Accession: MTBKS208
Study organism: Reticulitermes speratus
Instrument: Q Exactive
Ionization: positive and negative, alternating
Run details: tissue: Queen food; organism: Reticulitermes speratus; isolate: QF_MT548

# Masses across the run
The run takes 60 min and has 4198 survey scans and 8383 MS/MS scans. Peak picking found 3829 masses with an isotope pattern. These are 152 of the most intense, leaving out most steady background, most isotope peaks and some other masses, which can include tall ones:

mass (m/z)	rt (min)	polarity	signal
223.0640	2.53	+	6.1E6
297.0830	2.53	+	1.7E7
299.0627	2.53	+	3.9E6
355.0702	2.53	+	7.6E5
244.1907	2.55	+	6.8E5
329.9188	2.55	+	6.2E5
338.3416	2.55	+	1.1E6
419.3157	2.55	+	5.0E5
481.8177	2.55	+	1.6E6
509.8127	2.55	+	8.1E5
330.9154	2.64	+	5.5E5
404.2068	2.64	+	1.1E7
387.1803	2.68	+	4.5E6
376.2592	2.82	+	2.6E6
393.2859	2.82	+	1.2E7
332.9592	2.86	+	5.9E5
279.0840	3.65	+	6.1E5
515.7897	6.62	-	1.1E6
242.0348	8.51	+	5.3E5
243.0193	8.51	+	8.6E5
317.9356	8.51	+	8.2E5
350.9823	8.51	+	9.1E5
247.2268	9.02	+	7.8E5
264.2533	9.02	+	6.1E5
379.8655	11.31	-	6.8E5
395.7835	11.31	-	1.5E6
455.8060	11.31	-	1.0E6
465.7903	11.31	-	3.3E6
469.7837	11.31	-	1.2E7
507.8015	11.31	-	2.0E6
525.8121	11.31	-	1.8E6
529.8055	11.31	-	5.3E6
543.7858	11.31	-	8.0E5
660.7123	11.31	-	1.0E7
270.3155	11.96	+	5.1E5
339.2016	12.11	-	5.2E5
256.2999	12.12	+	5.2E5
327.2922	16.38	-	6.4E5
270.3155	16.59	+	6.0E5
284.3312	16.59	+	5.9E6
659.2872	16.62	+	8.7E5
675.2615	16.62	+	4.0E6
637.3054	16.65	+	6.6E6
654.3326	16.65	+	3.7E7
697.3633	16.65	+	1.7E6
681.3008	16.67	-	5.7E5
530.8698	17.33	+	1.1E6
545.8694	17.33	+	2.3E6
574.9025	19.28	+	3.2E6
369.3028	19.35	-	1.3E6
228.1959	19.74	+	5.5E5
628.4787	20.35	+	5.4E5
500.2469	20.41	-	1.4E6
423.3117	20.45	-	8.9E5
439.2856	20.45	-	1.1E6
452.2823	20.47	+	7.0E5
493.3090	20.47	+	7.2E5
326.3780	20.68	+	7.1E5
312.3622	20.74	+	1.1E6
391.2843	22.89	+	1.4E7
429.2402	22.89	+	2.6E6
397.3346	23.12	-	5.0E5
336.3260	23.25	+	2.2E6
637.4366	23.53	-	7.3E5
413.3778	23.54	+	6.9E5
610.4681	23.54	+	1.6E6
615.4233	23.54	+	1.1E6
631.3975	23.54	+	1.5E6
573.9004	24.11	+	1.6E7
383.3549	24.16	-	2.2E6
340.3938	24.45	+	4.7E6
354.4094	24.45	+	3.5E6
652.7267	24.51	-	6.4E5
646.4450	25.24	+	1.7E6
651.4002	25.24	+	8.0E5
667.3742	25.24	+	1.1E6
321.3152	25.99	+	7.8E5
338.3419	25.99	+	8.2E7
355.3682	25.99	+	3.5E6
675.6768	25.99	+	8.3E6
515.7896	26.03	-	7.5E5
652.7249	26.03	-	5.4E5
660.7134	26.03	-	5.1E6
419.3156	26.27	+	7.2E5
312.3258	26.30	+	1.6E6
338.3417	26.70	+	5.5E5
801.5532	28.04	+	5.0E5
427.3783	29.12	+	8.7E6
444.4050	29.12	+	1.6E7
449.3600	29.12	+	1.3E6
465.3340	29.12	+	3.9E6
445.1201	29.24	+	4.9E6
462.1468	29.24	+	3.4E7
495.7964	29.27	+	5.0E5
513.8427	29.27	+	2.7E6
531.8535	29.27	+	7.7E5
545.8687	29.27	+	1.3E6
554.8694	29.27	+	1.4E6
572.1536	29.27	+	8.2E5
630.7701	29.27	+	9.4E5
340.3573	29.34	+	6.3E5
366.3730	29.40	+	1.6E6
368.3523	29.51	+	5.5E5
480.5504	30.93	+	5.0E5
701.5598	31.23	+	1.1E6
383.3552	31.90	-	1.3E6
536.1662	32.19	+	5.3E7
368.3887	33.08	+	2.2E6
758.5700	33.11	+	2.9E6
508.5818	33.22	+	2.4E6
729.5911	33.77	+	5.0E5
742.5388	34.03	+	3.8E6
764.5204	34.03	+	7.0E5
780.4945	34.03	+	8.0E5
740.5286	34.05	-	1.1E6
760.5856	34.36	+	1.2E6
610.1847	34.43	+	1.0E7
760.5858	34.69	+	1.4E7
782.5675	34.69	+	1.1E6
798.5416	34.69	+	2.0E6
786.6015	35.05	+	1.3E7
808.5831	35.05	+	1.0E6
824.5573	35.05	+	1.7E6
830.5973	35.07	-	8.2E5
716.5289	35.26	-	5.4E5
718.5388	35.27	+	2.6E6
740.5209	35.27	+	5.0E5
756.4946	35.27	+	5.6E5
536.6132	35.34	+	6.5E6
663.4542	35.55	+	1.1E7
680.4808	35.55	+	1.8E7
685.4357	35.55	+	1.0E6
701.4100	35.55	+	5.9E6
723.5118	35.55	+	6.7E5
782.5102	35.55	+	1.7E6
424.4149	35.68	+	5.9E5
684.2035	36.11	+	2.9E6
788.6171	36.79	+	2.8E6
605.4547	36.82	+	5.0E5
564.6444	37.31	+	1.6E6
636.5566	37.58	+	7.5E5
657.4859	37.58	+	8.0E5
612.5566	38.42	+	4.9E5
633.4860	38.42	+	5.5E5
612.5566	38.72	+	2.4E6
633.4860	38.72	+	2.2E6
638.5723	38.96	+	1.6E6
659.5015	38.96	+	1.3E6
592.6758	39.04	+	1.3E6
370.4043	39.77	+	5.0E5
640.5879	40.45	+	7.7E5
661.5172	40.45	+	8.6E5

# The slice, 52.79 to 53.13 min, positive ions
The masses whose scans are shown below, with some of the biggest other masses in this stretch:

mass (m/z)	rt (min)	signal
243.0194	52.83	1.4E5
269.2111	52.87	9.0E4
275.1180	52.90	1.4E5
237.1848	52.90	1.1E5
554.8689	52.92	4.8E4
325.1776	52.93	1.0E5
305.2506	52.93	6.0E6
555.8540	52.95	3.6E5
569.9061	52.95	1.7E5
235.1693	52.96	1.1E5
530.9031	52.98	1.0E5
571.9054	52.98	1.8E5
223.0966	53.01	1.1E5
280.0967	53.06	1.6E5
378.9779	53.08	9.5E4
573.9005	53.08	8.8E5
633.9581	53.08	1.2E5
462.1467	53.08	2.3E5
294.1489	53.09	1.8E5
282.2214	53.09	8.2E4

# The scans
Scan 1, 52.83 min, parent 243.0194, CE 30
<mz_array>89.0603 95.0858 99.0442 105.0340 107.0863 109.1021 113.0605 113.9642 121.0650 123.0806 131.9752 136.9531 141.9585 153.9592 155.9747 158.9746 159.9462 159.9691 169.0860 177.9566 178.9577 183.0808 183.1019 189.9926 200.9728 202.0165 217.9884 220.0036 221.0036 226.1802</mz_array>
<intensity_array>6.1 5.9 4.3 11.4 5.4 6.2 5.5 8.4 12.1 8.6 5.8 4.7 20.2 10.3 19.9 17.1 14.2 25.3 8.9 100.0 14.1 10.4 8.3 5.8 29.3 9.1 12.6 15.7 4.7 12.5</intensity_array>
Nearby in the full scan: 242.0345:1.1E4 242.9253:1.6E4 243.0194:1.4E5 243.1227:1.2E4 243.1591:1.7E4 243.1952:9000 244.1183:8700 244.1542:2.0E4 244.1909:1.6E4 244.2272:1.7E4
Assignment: Reads as inorganic or metal-containing ion.

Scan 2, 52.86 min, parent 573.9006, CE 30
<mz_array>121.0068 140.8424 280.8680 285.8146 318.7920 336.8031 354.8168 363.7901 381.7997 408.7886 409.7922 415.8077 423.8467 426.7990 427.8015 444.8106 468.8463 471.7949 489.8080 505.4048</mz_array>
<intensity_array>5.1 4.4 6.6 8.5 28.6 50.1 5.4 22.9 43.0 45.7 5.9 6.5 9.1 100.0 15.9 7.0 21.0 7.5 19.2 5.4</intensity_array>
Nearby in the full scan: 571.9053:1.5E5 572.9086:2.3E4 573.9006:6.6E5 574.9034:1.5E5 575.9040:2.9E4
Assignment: Reads as inorganic or metal-containing ion.

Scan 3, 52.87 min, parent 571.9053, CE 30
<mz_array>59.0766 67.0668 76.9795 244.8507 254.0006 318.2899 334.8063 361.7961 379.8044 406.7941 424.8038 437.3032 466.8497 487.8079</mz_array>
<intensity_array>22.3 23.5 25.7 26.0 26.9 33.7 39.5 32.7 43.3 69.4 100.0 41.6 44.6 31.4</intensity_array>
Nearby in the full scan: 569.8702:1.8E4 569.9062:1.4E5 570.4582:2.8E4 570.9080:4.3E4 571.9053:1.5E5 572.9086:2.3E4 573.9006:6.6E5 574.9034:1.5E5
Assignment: Reads as inorganic or metal-containing ion.

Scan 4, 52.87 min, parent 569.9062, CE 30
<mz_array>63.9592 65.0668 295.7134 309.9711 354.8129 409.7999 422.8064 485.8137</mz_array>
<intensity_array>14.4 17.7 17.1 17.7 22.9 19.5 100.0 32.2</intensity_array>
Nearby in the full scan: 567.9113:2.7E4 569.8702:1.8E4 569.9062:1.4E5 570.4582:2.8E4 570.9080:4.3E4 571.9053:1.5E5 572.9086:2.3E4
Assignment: Reads as inorganic or metal-containing ion.

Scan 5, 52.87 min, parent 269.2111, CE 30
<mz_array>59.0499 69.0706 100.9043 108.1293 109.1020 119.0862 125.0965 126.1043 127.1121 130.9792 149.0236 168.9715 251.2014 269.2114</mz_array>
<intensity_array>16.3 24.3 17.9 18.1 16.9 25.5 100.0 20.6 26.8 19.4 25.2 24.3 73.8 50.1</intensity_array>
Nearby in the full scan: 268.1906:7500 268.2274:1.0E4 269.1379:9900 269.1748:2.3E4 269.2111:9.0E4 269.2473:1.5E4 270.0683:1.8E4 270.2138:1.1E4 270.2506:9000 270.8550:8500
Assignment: Best ion formula, uncertain: C16H29O3+. A better scan would help confirm this.
Structure candidates for C16H28O3 [M+H]+, most likely first: CCC(C)C1OC(C(C)C(O)CC)=C(C)C(=O)C1C, p=16%; CC1(C)CC(O)(C2CCOC3(CCC3)C2)C(C)(C)O1, p=4%; Pseudopyronine A, CCCCCCC1=C(O)CC(CCCCC)OC1=O, p=3%; none of these, p=77%
Peak assignments: 269.2114 precursor; 251.2014 C16H27O2+ loss of H2O; 127.1121 C8H15O+ loss of C8H14O2; 125.0965 C8H13O+ loss of C8H16O2; 119.0862 C9H11+; 109.1020 C8H13+ loss of C8H16O3; 69.0706 C5H9+; 59.0499 C3H7O+

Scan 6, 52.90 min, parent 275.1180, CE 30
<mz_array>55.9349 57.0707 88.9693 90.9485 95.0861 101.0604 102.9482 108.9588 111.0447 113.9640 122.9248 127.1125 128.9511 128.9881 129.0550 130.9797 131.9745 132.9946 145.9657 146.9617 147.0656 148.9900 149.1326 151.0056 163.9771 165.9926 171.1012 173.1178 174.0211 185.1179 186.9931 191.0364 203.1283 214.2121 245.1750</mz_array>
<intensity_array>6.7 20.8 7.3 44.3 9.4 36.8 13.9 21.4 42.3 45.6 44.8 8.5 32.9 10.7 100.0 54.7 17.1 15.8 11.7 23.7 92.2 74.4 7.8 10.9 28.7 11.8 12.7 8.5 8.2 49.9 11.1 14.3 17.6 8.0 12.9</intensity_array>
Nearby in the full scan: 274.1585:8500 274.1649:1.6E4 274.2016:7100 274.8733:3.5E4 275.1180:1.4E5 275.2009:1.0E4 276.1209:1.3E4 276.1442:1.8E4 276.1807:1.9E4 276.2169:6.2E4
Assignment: Reads as iron adduct ion (FeC11H25NO3+).

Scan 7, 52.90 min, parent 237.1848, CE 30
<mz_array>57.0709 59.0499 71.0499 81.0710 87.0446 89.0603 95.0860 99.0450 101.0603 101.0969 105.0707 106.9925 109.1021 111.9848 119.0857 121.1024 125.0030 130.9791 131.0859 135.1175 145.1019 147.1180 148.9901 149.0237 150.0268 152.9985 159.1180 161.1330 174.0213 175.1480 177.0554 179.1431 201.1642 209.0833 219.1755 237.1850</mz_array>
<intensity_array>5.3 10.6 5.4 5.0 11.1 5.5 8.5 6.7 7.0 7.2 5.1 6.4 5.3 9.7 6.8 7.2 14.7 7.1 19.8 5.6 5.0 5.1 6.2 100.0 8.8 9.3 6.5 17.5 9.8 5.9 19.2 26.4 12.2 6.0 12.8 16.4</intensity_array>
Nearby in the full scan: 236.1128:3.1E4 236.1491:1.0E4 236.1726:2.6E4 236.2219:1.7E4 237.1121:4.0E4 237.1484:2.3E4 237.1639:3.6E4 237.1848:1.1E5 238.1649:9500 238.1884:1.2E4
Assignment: Likely formula C15H24O2 ([M+H]+, ion C15H25O2+). Some main peaks are unassigned, so the spectrum may be mixed.

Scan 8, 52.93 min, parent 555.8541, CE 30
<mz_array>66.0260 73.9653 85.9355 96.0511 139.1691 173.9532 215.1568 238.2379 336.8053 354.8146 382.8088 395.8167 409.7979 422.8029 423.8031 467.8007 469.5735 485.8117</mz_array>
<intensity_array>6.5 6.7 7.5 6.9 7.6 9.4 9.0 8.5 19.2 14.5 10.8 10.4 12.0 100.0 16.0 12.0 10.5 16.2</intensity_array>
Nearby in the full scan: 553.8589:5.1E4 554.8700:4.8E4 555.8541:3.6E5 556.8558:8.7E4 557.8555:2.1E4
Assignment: Reads as inorganic or metal-containing ion.

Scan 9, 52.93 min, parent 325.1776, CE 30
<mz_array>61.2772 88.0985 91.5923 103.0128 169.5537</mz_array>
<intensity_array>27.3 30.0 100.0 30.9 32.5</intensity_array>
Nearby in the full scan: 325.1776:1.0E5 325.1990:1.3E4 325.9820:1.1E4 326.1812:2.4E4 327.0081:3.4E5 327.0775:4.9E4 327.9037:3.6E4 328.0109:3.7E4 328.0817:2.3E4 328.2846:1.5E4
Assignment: Ion formula C16H30KO4+; adduct and structure open. Another ion of the same compound would help confirm this. Some main peaks are unassigned, so the spectrum may be mixed.

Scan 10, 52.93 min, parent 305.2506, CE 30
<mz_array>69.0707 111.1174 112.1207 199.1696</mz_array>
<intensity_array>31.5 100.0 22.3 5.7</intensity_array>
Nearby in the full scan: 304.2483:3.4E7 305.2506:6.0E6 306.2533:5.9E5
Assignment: Best ion formula, uncertain: C16H34NO4+. The selected precursor is its M+1 isotope peak.

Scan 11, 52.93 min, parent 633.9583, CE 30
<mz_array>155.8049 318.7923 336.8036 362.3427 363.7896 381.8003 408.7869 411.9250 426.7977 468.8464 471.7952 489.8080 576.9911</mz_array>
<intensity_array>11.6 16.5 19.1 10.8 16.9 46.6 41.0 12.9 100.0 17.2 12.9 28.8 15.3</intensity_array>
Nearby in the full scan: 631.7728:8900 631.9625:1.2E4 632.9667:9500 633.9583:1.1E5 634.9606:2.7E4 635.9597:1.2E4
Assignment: Reads as inorganic or metal-containing ion.

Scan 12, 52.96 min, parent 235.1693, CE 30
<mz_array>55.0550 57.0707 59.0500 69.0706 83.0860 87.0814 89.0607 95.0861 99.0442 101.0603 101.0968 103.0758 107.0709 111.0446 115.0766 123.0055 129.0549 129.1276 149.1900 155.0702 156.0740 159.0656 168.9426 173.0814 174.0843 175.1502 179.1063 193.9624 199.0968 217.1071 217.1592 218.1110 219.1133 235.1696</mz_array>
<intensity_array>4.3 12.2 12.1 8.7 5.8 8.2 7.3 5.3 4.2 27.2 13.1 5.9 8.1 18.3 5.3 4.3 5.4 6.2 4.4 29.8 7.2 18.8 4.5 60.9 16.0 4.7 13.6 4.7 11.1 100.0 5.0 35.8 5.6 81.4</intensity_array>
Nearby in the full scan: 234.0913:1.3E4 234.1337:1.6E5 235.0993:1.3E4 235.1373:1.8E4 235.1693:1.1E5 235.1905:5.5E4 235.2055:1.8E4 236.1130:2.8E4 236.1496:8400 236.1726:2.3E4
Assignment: Ion formula C15H23O2+; adduct and structure open. Another ion of the same compound would help confirm this. Some main peaks are unassigned, so the spectrum may be mixed. The spectrum may be mixed.

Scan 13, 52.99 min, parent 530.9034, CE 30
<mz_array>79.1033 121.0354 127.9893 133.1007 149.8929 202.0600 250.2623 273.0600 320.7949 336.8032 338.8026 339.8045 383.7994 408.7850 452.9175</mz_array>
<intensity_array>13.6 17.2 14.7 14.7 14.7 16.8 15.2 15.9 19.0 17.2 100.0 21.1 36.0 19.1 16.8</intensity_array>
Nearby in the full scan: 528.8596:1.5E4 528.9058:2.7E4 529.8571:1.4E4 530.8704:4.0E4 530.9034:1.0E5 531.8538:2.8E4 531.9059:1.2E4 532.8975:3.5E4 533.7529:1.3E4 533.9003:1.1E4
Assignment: Reads as inorganic or metal-containing ion.

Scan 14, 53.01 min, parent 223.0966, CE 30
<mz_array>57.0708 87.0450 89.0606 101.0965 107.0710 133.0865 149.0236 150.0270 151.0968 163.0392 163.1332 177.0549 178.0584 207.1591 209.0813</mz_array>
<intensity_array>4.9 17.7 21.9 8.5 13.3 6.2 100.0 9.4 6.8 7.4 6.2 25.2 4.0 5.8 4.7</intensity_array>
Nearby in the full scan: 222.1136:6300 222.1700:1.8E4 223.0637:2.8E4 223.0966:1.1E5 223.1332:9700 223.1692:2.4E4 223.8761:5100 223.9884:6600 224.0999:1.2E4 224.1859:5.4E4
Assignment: [M+H]+ of C12H14O4, probably Diethyl phthalate, CCOC(=O)c1ccccc1C(=O)OCC. Class: Benzene and substituted derivatives.
Structure candidates for C12H14O4 [M+H]+, most likely first: Diethyl phthalate, CCOC(=O)c1ccccc1C(=O)OCC, p=85%; none of these, p=15%
Peak assignments: 209.0813 C11H13O4+ loss of CH2; 177.0549 C10H9O3+ loss of C2H6O; 163.0392 C9H7O3+ loss of C3H8O; 149.0236 C8H5O3+ loss of C4H10O; 107.0710 C4H11O3+ loss of C8H4O; 89.0606 C4H9O2+ loss of C8H6O2; 87.0450 C4H7O2+ loss of C8H8O2; 57.0708 C4H9+ loss of C8H6O4

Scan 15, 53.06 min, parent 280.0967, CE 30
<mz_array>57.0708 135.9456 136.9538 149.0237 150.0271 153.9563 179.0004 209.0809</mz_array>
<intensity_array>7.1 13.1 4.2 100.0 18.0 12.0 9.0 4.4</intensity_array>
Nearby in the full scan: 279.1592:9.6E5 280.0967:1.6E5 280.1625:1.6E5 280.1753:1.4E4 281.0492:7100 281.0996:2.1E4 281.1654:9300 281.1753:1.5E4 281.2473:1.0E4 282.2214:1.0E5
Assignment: Formula candidates: C17H14NO3+, score 0.23. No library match. The spectrum may be mixed.

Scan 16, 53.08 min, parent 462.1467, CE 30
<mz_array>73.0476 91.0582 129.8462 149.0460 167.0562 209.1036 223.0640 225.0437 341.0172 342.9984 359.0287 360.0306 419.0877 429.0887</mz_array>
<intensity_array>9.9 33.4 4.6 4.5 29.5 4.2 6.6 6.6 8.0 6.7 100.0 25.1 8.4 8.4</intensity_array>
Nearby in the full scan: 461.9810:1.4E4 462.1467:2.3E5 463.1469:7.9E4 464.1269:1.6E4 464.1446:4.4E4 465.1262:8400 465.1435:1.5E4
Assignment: Reads as siloxane background ion.

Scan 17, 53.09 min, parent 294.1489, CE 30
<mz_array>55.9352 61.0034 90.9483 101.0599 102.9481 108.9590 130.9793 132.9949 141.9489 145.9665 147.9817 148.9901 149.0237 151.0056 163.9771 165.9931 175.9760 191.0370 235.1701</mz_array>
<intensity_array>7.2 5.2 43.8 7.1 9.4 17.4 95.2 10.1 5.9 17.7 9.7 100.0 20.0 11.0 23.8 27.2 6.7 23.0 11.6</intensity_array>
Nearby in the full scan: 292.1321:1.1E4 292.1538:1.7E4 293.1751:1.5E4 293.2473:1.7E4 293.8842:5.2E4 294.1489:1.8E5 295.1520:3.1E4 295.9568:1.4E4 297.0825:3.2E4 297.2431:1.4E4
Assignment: Reads as iron adduct ion (FeC12H30O4+).

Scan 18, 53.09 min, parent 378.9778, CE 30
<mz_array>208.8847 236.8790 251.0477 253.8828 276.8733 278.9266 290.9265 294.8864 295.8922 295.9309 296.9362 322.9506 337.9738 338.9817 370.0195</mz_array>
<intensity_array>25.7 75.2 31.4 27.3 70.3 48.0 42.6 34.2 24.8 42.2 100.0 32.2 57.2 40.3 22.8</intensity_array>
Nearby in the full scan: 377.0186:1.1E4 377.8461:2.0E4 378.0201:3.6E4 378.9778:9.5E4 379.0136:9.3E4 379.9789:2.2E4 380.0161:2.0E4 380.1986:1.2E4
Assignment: Reads as inorganic or metal-containing ion.

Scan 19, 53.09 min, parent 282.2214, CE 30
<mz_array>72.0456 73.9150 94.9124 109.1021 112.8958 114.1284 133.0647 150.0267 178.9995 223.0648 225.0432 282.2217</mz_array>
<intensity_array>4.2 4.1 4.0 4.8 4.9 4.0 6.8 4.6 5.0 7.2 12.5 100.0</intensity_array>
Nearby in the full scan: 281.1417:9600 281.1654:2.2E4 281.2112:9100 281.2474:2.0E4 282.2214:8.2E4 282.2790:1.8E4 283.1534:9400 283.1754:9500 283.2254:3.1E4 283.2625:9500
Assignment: Reads as siloxane background ion. A better scan would help confirm this.

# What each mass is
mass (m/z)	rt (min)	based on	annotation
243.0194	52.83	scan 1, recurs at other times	probably an inorganic or metal-containing ion (perhaps background, or a peak's tail)
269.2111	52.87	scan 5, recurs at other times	tentatively C16H29O3+ (perhaps background, or a peak's tail)
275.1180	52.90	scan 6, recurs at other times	probably an iron adduct ion (perhaps background, or a peak's tail)
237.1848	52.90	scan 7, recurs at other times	probably C15H24O2 [M+H]+ (the spectrum may be mixed) (perhaps background, or a peak's tail)
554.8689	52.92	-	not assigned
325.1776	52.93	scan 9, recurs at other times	probably C16H30KO4+ (the spectrum may be mixed) (perhaps background, or a peak's tail)
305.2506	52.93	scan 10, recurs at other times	perhaps an isotope peak of C16H34NO4+ (perhaps background, or a peak's tail)
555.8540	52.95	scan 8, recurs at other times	probably an inorganic or metal-containing ion (perhaps background, or a peak's tail)
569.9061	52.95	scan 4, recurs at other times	probably an inorganic or metal-containing ion (perhaps background, or a peak's tail)
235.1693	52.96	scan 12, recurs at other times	probably C15H23O2+ (the spectrum may be mixed) (perhaps background, or a peak's tail)
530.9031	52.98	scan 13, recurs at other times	probably an inorganic or metal-containing ion (perhaps background, or a peak's tail)
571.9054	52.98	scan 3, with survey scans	probably an isotope peak of 569.9061
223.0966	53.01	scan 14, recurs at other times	likely Diethyl phthalate, C12H14O4 [M+H]+, usually a lab contaminant (perhaps background, or a peak's tail)
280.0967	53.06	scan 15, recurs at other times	not assigned (perhaps background, or a peak's tail)
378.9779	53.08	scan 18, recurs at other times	probably an inorganic or metal-containing ion (perhaps background, or a peak's tail)
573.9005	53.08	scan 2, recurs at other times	probably an inorganic or metal-containing ion (perhaps background, or a peak's tail)
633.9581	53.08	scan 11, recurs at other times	probably an inorganic or metal-containing ion (perhaps background, or a peak's tail)
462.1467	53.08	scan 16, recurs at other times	probably a siloxane background ion (perhaps background, or a peak's tail)
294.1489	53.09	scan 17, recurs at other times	probably an iron adduct ion (perhaps background, or a peak's tail)
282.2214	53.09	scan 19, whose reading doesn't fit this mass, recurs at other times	not assigned (perhaps background, or a peak's tail)